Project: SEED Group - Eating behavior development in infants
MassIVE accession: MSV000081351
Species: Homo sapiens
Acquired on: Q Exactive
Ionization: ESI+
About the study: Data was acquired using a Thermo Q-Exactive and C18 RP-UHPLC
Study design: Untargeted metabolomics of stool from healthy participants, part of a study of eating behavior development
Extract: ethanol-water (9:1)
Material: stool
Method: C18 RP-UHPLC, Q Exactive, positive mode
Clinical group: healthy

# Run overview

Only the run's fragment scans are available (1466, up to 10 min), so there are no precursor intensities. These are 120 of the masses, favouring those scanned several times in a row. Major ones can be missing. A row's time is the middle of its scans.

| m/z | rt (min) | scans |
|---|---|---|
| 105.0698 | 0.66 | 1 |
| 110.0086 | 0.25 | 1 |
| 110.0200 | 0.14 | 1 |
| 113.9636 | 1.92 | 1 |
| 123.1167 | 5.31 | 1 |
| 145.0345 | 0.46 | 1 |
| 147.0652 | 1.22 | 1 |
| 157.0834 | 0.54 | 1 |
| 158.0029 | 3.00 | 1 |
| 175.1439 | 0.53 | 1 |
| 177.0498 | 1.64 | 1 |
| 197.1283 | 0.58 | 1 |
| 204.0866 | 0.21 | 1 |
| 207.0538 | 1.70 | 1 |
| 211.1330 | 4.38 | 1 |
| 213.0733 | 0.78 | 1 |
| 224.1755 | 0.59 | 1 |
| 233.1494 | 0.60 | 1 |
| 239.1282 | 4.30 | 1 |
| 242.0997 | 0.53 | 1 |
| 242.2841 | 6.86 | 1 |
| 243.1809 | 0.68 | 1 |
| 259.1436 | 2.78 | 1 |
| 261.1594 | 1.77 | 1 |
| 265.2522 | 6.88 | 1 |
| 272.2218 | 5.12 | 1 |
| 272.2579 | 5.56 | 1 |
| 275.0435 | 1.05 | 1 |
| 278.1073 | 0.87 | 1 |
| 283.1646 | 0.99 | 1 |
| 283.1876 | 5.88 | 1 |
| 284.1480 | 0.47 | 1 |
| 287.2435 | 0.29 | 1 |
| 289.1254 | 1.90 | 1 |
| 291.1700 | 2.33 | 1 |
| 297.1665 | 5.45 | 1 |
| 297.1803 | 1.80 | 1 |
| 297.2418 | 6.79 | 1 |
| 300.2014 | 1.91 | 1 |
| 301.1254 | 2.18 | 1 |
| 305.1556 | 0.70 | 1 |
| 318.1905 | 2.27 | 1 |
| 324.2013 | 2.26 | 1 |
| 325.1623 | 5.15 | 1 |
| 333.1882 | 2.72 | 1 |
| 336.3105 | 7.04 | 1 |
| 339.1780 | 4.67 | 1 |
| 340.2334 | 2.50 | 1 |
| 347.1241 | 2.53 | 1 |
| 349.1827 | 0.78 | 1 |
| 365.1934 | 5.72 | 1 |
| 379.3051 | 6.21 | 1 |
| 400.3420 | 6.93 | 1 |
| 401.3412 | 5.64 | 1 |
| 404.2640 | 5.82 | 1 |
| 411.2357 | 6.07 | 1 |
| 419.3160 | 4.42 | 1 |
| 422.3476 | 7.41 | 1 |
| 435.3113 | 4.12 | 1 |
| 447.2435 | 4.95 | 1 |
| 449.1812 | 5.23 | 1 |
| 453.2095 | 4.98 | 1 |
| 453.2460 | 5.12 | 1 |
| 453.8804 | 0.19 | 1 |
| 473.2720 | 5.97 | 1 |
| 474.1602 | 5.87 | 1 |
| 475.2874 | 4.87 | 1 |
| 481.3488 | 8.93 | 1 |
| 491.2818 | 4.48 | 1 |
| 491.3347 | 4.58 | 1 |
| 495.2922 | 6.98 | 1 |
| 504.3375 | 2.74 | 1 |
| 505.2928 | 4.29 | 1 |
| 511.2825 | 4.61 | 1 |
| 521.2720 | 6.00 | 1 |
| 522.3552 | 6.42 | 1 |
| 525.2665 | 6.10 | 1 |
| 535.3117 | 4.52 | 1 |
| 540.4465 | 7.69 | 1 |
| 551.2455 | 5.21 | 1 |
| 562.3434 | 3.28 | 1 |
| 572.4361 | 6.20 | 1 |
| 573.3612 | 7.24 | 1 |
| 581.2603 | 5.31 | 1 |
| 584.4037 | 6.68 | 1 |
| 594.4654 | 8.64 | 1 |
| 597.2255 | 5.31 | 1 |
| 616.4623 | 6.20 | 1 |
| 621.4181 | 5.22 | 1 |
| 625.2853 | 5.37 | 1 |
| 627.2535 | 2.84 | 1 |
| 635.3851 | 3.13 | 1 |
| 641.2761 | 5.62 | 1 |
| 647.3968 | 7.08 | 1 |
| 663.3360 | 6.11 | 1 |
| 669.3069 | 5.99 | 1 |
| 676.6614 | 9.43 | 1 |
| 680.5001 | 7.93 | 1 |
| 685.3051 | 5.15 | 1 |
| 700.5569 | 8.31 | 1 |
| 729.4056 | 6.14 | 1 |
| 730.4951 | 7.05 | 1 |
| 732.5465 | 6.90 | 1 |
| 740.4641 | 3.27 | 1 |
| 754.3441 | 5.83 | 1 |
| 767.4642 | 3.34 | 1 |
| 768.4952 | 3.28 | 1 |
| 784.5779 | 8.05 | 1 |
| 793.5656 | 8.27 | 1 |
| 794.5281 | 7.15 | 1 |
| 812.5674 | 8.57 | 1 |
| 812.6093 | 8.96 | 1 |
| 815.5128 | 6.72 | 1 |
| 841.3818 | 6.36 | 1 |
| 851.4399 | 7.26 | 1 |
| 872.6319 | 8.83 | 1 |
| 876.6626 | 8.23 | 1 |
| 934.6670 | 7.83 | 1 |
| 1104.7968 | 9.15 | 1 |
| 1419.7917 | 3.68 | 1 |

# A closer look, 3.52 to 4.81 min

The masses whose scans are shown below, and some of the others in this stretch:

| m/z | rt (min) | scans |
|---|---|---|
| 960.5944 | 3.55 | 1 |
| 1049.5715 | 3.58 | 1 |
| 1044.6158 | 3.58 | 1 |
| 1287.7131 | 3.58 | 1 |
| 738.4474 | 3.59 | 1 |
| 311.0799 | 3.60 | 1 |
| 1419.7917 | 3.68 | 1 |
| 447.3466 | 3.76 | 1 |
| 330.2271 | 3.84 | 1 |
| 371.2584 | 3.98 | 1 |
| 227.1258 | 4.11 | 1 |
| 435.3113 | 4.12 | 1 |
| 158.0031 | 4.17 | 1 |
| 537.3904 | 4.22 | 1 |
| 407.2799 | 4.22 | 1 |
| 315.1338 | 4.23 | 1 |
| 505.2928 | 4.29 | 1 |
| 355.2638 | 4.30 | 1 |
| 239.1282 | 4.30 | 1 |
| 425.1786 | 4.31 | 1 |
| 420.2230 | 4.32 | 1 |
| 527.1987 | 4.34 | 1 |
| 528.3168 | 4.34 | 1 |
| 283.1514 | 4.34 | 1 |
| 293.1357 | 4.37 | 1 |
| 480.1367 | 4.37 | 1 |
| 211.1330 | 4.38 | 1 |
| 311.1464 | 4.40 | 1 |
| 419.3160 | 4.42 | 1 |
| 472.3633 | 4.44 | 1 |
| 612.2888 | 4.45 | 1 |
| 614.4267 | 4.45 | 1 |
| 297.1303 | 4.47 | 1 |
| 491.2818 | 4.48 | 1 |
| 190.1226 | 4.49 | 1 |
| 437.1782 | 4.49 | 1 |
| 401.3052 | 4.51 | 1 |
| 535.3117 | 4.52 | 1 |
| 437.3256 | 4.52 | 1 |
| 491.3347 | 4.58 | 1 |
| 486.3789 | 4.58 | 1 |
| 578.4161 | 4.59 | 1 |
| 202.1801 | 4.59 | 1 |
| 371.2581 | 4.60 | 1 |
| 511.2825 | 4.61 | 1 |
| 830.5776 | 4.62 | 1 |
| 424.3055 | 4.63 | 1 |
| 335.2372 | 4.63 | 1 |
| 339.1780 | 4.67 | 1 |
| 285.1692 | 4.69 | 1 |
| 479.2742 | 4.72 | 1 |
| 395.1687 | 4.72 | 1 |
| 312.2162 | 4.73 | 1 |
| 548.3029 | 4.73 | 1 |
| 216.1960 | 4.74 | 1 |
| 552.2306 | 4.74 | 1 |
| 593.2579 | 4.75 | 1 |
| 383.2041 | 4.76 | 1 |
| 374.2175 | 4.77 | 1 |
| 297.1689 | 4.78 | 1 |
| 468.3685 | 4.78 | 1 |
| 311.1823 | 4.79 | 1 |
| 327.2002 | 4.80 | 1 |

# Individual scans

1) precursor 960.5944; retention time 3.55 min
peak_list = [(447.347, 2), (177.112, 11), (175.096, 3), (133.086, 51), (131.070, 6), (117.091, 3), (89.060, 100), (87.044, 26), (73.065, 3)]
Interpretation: Likely OCCOCCOCCOCCOCCOCCOCCOCCOCCOCCOCCOCCOCCOCCOCCOCCOCCOCCOCCOCCOCCO (C42H86O22, [M+NH4]+).
Peaks:
  87.044 = C4H7O2+
  89.060 = C4H9O2+ (*CCOCCO)
  131.070 = C6H11O3+
  177.112 = C8H17O4+ (*CCOCCOCCOCCO)
Chance of each structure for C42H86O22 [M+NH4]+:
  0.77 OCCOCCOCCOCCOCCOCCOCCOCCOCCOCCOCCOCCOCCOCCOCCOCCOCCOCCOCCOCCOCCO
  0.23 none of these

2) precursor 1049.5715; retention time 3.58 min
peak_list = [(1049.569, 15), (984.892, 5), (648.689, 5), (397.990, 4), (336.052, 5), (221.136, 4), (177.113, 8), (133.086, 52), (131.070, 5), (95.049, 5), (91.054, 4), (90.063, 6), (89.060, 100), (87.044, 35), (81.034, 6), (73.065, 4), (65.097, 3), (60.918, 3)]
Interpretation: By mass alone: 89.060 C4H9O2+, 87.044 C4H7O2+, 81.034 C5H5O+. Possible markers: 89.060 (polyethylene glycol unit). No confident formula. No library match.

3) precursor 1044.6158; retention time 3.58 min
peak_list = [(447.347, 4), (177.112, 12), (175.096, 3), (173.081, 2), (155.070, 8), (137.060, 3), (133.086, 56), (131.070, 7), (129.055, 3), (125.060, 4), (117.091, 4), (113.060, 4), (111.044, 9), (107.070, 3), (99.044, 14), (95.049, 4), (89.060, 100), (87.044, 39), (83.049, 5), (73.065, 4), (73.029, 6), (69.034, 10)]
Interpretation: By mass alone: 155.070 C8H11O3+, 131.070 C6H11O3+, 111.044 C6H7O2+, 99.044 C5H7O2+, 89.060 C4H9O2+, 87.044 C4H7O2+, 73.029 C3H5O2+, 69.034 C4H5O+. Possible markers: 89.060 (polyethylene glycol unit). No confident formula. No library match.

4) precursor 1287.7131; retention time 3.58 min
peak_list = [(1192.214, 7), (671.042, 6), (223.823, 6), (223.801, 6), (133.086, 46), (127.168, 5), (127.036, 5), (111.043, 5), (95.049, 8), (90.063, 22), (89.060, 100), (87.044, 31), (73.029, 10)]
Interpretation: Likely formula C28H56O15 ([2M+Na]+, ion C56H112NaO30+). Another ion of the same compound would help confirm this.
Peaks:
  73.029 = C3H5O2+
  87.044 = C4H7O2+
  89.060 = C4H9O2+
  95.049 = C6H7O+
  127.036 = C4H8NaO3+

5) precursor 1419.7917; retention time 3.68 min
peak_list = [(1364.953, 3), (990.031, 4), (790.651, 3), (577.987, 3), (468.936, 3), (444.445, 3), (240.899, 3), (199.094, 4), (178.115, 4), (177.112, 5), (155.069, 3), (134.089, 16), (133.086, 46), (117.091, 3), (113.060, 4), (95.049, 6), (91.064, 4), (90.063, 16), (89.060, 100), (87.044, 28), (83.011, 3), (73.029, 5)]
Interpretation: By mass alone: 95.049 C6H7O+, 89.060 C4H9O2+, 87.044 C4H7O2+, 73.029 C3H5O2+. Possible markers: 89.060 (polyethylene glycol unit). No confident formula. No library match.

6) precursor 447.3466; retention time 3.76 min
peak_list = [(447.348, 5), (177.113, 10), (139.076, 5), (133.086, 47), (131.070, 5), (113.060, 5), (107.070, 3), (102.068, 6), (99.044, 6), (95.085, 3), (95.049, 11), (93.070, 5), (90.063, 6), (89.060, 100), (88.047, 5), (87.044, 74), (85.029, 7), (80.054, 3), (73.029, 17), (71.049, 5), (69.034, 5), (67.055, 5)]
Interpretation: By mass alone: 113.060 C6H9O2+, 99.044 C5H7O2+, 95.049 C6H7O+, 93.070 C7H9+, 89.060 C4H9O2+, 87.044 C4H7O2+, 85.029 C4H5O2+, 73.029 C3H5O2+, 71.049 C4H7O+, 69.034 C4H5O+. Possible markers: 89.060 (polyethylene glycol unit). No confident formula. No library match.

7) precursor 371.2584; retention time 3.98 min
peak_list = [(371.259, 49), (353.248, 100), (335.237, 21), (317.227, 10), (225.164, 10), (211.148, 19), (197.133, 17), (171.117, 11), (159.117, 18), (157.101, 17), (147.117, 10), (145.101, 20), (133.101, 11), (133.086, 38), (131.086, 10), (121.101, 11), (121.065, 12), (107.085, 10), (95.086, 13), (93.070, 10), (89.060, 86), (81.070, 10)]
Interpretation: Likely formula C24H38O5 ([M+H-2H2O]+, ion C24H35O3+). Class: Steroids and steroid derivatives.
Peaks:
  81.070 = C6H9+
  93.070 = C7H9+
  95.086 = C7H11+
  107.085 = C8H11+
  121.065 = C8H9O+
  121.101 = C9H13+
  131.086 = C10H11+
  145.101 = C11H13+
  147.117 = C11H15+
  157.101 = C12H13+
  159.117 = C12H15+
  171.117 = C13H15+
  197.133 = C15H17+
  211.148 = C16H19+
  225.164 = C17H21+
  317.227 = C24H29+
  335.237 = C24H31O+
  353.248 = C24H33O2+
  371.259 = precursor

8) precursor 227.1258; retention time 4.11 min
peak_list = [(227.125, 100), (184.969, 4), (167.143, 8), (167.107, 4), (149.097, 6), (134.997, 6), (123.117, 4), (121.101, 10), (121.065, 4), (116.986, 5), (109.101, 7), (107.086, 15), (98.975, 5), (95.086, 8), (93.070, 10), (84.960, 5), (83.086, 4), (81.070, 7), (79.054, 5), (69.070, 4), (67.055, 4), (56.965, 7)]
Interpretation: By mass alone: 123.117 C9H15+, 121.065 C8H9O+, 83.086 C6H11+, 69.070 C5H9+. No confident formula. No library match.

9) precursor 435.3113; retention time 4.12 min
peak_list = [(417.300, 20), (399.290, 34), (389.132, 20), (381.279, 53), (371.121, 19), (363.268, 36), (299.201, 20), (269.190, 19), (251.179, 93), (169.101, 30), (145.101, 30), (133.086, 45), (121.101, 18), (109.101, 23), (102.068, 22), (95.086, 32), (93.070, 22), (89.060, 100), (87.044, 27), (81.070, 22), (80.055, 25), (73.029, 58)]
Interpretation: Best ion formula, uncertain: C26H43O5+.
Peaks:
  73.029 = C3H5O2+
  81.070 = C6H9+
  87.044 = C4H7O2+
  93.070 = C7H9+
  95.086 = C7H11+
  109.101 = C8H13+
  121.101 = C9H13+
  145.101 = C11H13+
  169.101 = C13H13+
  363.268 = C26H35O+
  381.279 = C26H37O2+
  399.290 = C26H39O3+
  417.300 = C26H41O4+

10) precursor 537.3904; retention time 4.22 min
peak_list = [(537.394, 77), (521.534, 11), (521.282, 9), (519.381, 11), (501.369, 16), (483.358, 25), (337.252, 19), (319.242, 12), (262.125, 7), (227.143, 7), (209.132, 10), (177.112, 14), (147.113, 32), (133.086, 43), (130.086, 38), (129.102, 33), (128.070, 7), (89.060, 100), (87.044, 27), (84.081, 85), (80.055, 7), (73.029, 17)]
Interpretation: Neutral losses: H2O to 519.381, 2 H2O to 501.369, 3 H2O to 483.358. Formula candidates: C30H53N2O6+ 0.82. The first would be C30H52N2O6 as [M+H]+. If C30H53N2O6+: assigned ions: 519.381 C30H51N2O5+, 501.369 C30H49N2O4+, 483.358 C30H47N2O3+, 227.143 C16H19O+, 209.132 C16H17+, 147.113 C6H15N2O2+, 130.086 C6H12NO2+, 129.102 C6H13N2O+, 128.070 C6H10NO2+, 87.044 C4H7O2+, 84.081 C5H10N+, 73.029 C3H5O2+. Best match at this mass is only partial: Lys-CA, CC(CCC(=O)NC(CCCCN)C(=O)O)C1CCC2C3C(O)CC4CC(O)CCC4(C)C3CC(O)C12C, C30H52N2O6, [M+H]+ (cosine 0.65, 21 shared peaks).

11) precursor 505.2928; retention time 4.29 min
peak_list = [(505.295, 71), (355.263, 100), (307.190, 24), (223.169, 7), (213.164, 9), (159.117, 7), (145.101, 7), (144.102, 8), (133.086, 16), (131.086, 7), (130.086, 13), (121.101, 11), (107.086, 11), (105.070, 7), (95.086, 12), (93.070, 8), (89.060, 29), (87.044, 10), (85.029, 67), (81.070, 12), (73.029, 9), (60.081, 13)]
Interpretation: By mass alone: 159.117 C12H15+, 145.101 C11H13+, 144.102 C7H14NO2+, 131.086 C10H11+, 130.086 C6H12NO2+, 121.101 C9H13+, 107.086 C8H11+, 105.070 C8H9+, 95.086 C7H11+, 93.070 C7H9+, 89.060 C4H9O2+, 87.044 C4H7O2+, 85.029 C4H5O2+, 81.070 C6H9+, 73.029 C3H5O2+, 60.081 C3H10N+. Possible markers: 89.060 (polyethylene glycol unit), 85.029 (the acylcarnitine marker). No confident formula. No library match.

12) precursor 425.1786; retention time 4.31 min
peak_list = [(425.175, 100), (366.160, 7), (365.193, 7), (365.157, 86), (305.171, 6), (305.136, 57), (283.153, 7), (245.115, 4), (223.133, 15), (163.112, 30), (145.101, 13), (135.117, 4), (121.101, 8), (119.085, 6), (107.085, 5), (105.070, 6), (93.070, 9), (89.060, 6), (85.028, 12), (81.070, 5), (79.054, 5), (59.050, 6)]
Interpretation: Neutral losses: C2H4O2 to 365.157. By mass alone: 163.112 C11H15O+, 145.101 C11H13+, 135.117 C10H15+, 121.101 C9H13+, 119.085 C9H11+, 107.085 C8H11+, 105.070 C8H9+, 93.070 C7H9+, 89.060 C4H9O2+, 85.028 C4H5O2+, 81.070 C6H9+, 79.054 C6H7+, 59.050 C3H7O+. Formula candidates: C19H30NaO9+ 0.25. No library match.

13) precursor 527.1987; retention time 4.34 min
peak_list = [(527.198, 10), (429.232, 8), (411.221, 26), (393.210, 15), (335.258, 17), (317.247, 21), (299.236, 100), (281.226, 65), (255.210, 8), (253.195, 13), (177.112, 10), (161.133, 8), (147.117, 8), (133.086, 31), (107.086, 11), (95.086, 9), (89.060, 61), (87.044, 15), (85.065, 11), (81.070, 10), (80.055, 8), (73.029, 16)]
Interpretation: By mass alone: 161.133 C12H17+, 147.117 C11H15+, 107.086 C8H11+, 95.086 C7H11+, 89.060 C4H9O2+, 87.044 C4H7O2+, 85.065 C5H9O+, 81.070 C6H9+, 73.029 C3H5O2+. Possible markers: 89.060 (polyethylene glycol unit). Formula candidates: C23H35N4O6S2+ 0.13. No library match.

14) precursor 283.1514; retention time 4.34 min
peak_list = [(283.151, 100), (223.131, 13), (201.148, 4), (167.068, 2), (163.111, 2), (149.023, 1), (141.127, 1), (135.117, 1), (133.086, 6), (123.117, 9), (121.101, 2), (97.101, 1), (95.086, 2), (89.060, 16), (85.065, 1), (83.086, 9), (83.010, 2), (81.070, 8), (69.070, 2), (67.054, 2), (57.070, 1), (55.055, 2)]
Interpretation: Best ion formula, uncertain: C13H24NaO5+.
Peaks:
  55.055 = C4H7+
  57.070 = C4H9+
  67.054 = C5H7+
  69.070 = C5H9+
  81.070 = C6H9+
  83.010 = C2H4NaO2+
  83.086 = C6H11+
  85.065 = C5H9O+
  89.060 = C4H9O2+
  95.086 = C7H11+
  97.101 = C7H13+
  121.101 = C9H13+
  123.117 = C9H15+
  135.117 = C10H15+
  141.127 = C9H17O+
  163.111 = C11H15O+
  167.068 = C7H12NaO3+
  201.148 = C11H21O3+
  223.131 = C11H20NaO3+
  283.151 = precursor

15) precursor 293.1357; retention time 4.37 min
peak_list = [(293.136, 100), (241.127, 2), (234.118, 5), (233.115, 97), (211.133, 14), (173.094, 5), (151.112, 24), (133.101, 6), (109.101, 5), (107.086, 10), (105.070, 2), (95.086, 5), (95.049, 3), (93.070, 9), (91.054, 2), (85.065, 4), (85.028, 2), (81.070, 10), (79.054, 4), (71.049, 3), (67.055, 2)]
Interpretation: Best ion formula, uncertain: C14H22NaO5+.
Peaks:
  79.054 = C6H7+
  81.070 = C6H9+
  93.070 = C7H9+
  95.086 = C7H11+
  107.086 = C8H11+
  109.101 = C8H13+
  151.112 = C10H15O+
  173.094 = C10H14NaO+
  211.133 = C12H19O3+
  233.115 = C12H18NaO3+
  293.136 = precursor

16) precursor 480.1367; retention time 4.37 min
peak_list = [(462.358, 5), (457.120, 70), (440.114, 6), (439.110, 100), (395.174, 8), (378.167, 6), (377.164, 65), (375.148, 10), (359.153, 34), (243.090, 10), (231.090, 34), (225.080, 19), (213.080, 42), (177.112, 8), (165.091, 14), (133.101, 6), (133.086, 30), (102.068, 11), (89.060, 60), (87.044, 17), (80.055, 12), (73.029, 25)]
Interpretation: By mass alone: 89.060 C4H9O2+, 87.044 C4H7O2+, 73.029 C3H5O2+. Possible markers: 89.060 (polyethylene glycol unit). No confident formula. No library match.

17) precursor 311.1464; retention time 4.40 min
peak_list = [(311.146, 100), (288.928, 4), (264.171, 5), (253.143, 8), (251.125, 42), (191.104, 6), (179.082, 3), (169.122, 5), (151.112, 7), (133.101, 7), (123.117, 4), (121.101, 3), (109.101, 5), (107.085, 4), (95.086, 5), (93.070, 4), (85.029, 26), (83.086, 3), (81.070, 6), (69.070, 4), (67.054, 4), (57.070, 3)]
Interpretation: Likely formula C14H24O6 ([M+Na]+, ion C14H24NaO6+).
Peaks:
  57.070 = C4H9+
  67.054 = C5H7+
  69.070 = C5H9+
  81.070 = C6H9+
  83.086 = C6H11+
  85.029 = C4H5O2+
  93.070 = C7H9+
  95.086 = C7H11+
  107.085 = C8H11+
  109.101 = C8H13+
  121.101 = C9H13+
  123.117 = C9H15+
  151.112 = C10H15O+
  169.122 = C10H17O2+
  191.104 = C10H16NaO2+
  251.125 = C12H20NaO4+
  253.143 = C14H21O4+
  311.146 = precursor

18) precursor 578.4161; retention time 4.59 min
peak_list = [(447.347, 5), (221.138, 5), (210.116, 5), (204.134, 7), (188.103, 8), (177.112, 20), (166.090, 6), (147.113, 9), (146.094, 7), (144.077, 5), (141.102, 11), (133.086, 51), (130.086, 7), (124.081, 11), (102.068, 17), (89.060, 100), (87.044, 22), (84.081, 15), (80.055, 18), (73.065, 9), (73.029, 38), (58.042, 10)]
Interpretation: Likely formula C32H55N3O6 ([M+H]+, ion C32H56N3O6+).
Peaks:
  73.029 = C3H5O2+
  73.065 = C4H9O+
  84.081 = C5H10N+
  87.044 = C4H7O2+
  130.086 = C6H12NO2+
  141.102 = C7H13N2O+
  144.077 = C5H10N3O2+
  147.113 = C6H15N2O2+
  188.103 = C7H14N3O3+
  204.134 = C8H18N3O3+
  447.347 = C28H47O4+

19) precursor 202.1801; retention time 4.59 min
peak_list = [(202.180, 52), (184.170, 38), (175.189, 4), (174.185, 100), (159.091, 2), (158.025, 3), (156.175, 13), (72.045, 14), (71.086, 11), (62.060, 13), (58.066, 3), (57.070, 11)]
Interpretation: Likely formula C11H23NO2 ([M+H]+, ion C11H24NO2+).
Peaks:
  57.070 = C4H9+
  62.060 = C2H8NO+
  71.086 = C5H11+
  72.045 = C3H6NO+
  156.175 = C10H22N+
  174.185 = C10H24NO+
  184.170 = C11H22NO+
  202.180 = precursor
Chance of each structure for C11H23NO2 [M+H]+:
  0.19 CCCCCCCCN(C=O)CCO (in silico)
  0.81 none of these

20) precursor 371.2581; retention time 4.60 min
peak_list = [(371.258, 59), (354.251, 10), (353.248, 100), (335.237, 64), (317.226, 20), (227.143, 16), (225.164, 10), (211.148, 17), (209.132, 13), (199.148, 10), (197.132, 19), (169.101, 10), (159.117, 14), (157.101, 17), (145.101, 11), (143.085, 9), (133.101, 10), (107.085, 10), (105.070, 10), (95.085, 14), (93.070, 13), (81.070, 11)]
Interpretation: Ion formula C24H35O3+; adduct and structure open.
Peaks:
  81.070 = C6H9+
  93.070 = C7H9+
  95.085 = C7H11+
  105.070 = C8H9+
  107.085 = C8H11+
  143.085 = C11H11+
  145.101 = C11H13+
  157.101 = C12H13+
  159.117 = C12H15+
  169.101 = C13H13+
  197.132 = C15H17+
  199.148 = C15H19+
  209.132 = C16H17+
  211.148 = C16H19+
  225.164 = C17H21+
  227.143 = C16H19O+
  317.226 = C24H29+
  335.237 = C24H31O+
  353.248 = C24H33O2+
  371.258 = precursor

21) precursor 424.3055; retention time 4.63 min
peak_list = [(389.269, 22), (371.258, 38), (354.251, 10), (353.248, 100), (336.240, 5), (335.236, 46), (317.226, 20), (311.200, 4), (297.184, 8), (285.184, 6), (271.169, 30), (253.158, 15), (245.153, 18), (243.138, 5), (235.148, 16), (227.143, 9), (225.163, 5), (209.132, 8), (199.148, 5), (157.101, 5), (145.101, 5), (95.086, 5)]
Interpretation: Tentatively 7-Ketodeoxycholic acid, CC(CCC(=O)O)C1CCC2C3C(=O)CC4CC(O)CCC4(C)C3CC(O)C12C (C24H38O5, [M+NH4]+).
Peaks:
  95.086 = C7H11+
  145.101 = C11H13+
  157.101 = C12H13+
  199.148 = C15H19+
  209.132 = C16H17+
  225.163 = C17H21+
  227.143 = C16H19O+
  311.200 = C21H27O2+
  335.236 = C24H31O+
  353.248 = C24H33O2+
  371.258 = C24H35O3+
  389.269 = C24H37O4+
Chance of each structure for C24H38O5 [M+NH4]+:
  0.67 7-Ketodeoxycholic acid, CC(CCC(=O)O)C1CCC2C3C(=O)CC4CC(O)CCC4(C)C3CC(O)C12C
  0.33 none of these

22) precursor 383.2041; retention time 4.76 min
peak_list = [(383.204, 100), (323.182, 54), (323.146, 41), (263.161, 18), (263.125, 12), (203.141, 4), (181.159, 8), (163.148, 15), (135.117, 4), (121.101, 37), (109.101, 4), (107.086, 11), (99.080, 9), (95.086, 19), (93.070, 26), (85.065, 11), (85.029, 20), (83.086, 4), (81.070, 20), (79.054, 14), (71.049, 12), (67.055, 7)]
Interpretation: Likely formula C18H32O7 ([M+Na]+, ion C18H32NaO7+).
Peaks:
  67.055 = C5H7+
  71.049 = C4H7O+
  79.054 = C6H7+
  81.070 = C6H9+
  83.086 = C6H11+
  85.029 = C4H5O2+
  85.065 = C5H9O+
  93.070 = C7H9+
  95.086 = C7H11+
  99.080 = C6H11O+
  107.086 = C8H11+
  109.101 = C8H13+
  121.101 = C9H13+
  135.117 = C10H15+
  163.148 = C12H19+
  181.159 = C12H21O+
  203.141 = C12H20NaO+
  263.125 = C13H20NaO4+
  263.161 = C14H24NaO3+
  323.146 = C15H24NaO6+
  323.182 = C16H28NaO5+
  383.204 = precursor

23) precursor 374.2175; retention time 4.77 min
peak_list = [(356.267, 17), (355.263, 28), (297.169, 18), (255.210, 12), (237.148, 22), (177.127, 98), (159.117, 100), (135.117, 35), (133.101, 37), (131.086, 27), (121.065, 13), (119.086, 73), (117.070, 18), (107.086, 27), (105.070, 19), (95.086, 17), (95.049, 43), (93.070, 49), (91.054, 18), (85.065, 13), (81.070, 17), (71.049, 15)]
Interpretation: Likely formula C18H28O7 ([M+NH4]+, ion C18H32NO7+).
Peaks:
  71.049 = C4H7O+
  81.070 = C6H9+
  85.065 = C5H9O+
  91.054 = C7H7+
  93.070 = C7H9+
  95.049 = C6H7O+
  95.086 = C7H11+
  105.070 = C8H9+
  107.086 = C8H11+
  117.070 = C9H9+
  119.086 = C9H11+
  121.065 = C8H9O+
  131.086 = C10H11+
  135.117 = C10H15+
  159.117 = C12H15+
  177.127 = C12H17O+
  237.148 = C14H21O3+
  297.169 = C16H25O5+

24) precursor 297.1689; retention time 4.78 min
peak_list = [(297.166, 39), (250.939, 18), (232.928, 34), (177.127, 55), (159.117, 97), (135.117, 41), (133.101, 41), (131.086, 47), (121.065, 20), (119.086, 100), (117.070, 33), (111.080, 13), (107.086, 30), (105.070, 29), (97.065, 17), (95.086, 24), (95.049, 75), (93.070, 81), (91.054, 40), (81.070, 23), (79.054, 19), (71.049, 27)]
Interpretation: Precursor ion composition C16H25O5+; no structure assigned.
Peaks:
  71.049 = C4H7O+
  79.054 = C6H7+
  81.070 = C6H9+
  91.054 = C7H7+
  93.070 = C7H9+
  95.049 = C6H7O+
  95.086 = C7H11+
  97.065 = C6H9O+
  105.070 = C8H9+
  107.086 = C8H11+
  111.080 = C7H11O+
  117.070 = C9H9+
  119.086 = C9H11+
  121.065 = C8H9O+
  131.086 = C10H11+
  135.117 = C10H15+
  159.117 = C12H15+
  177.127 = C12H17O+
  297.166 = precursor

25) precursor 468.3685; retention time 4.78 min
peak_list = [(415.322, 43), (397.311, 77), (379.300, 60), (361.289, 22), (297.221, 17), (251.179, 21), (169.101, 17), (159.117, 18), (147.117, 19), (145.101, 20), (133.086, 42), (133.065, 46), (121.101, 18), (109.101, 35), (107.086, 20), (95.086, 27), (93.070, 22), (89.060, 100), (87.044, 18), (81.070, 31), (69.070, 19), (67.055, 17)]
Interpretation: Likely formula C27H46O5 ([M+NH4]+, ion C27H50NO5+).
Peaks:
  67.055 = C5H7+
  69.070 = C5H9+
  81.070 = C6H9+
  87.044 = C4H7O2+
  93.070 = C7H9+
  95.086 = C7H11+
  107.086 = C8H11+
  109.101 = C8H13+
  121.101 = C9H13+
  133.065 = C9H9O+
  145.101 = C11H13+
  147.117 = C11H15+
  159.117 = C12H15+
  169.101 = C13H13+
  251.179 = C19H23+
  379.300 = C27H39O+
  397.311 = C27H41O2+
  415.322 = C27H43O3+

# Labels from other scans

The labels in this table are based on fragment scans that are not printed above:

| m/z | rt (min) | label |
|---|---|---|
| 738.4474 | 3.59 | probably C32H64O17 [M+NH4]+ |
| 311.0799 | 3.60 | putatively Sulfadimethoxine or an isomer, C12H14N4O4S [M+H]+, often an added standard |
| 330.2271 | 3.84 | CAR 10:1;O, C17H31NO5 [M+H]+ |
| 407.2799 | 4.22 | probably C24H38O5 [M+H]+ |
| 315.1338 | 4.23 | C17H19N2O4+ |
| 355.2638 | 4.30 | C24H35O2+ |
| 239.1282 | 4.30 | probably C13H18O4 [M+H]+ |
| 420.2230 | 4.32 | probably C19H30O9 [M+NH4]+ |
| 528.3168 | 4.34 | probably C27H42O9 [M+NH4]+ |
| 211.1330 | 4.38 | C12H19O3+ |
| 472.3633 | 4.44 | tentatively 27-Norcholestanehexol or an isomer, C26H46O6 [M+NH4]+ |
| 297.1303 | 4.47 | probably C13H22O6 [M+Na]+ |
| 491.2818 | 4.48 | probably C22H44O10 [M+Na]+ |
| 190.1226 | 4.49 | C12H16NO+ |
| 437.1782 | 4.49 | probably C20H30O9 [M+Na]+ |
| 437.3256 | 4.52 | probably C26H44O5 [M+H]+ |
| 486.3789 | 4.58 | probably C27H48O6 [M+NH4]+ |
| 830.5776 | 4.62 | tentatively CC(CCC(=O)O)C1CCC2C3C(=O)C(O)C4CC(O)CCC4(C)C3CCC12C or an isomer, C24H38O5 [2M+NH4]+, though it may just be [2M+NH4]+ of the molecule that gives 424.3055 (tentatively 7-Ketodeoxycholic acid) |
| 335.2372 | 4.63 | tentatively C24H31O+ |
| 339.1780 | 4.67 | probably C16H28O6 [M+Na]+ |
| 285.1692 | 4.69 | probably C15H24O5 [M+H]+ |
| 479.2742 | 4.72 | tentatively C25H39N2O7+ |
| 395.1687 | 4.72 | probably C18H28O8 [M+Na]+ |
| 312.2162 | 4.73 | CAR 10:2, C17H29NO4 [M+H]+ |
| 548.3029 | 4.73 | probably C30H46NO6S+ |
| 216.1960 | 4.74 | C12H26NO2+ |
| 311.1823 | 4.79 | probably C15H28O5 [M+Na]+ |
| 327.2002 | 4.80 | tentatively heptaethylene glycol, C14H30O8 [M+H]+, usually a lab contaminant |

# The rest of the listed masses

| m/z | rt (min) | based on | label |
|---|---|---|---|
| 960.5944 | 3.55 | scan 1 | likely OCCOCCOCCOCCOCCOCCOCCOCCOCCOCCOCCOCCOCCOCCOCCOCCOCCOCCOCCOCCOCCO, C42H86O22 [M+NH4]+, usually a lab contaminant |
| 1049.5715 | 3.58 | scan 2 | unlabelled |
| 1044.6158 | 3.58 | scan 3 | unlabelled |
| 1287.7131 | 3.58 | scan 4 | probably C28H56O15 [2M+Na]+ |
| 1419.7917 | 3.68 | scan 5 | unlabelled |
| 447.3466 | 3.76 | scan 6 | unlabelled |
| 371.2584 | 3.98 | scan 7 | probably C24H38O5 [M+H-2H2O]+ |
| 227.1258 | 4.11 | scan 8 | unlabelled |
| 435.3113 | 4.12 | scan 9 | tentatively C26H43O5+ |
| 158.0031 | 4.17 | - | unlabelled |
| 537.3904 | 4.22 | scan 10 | unlabelled |
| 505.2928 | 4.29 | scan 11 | unlabelled |
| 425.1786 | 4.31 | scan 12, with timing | probably [M+Na]+ of the molecule that gives 420.2230 (C19H30O9) |
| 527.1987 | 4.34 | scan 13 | unlabelled |
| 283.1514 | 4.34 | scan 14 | tentatively C13H24NaO5+ |
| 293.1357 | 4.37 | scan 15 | tentatively C14H22NaO5+ |
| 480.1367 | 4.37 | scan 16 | unlabelled |
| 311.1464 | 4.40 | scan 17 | probably C14H24O6 [M+Na]+ |
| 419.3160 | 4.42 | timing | probably [M+H-2H2O]+ of the molecule that gives 472.3633 (tentatively 27-Norcholestanehexol or an isomer) |
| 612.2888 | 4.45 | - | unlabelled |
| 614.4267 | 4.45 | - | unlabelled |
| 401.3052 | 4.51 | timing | probably [M+H-2H2O]+ of the molecule that gives 437.3256 (C26H44O5) |
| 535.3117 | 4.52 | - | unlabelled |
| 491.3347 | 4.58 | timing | probably [M+Na]+ of the molecule that gives 486.3789 (C27H48O6) |
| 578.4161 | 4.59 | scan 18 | probably C32H55N3O6 [M+H]+ |
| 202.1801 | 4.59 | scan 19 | probably C11H23NO2 [M+H]+ |
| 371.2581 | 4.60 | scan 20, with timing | probably [M+H-2H2O]+ of the molecule that gives 424.3055 (tentatively 7-Ketodeoxycholic acid) |
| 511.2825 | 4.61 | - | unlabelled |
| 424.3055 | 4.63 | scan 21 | tentatively 7-Ketodeoxycholic acid, C24H38O5 [M+NH4]+ |
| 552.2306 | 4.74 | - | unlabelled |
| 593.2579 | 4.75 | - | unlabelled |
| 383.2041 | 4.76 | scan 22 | probably C18H32O7 [M+Na]+ |
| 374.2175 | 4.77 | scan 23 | probably C18H28O7 [M+NH4]+ |
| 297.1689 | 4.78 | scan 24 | C16H25O5+ |
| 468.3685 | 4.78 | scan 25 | probably C27H46O5 [M+NH4]+ |

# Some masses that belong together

- At 4.32 min, 2 masses probably come from one molecule, C19H30O9: 420.2230 [M+NH4]+ and 425.1786 [M+Na]+.
- At 4.44 min, 2 masses probably come from one molecule, tentatively 27-Norcholestanehexol or an isomer (C26H46O6): 472.3633 [M+NH4]+ and 419.3160 [M+H-2H2O]+.
- At 4.52 min, 2 masses probably come from one molecule, C26H44O5: 437.3256 [M+H]+ and 401.3052 [M+H-2H2O]+.
- At 4.58 min, 2 masses probably come from one molecule, C27H48O6: 486.3789 [M+NH4]+ and 491.3347 [M+Na]+.
- At 4.63 min, 2 masses probably come from one molecule, tentatively 7-Ketodeoxycholic acid (C24H38O5): 424.3055 [M+NH4]+ and 371.2581 [M+H-2H2O]+.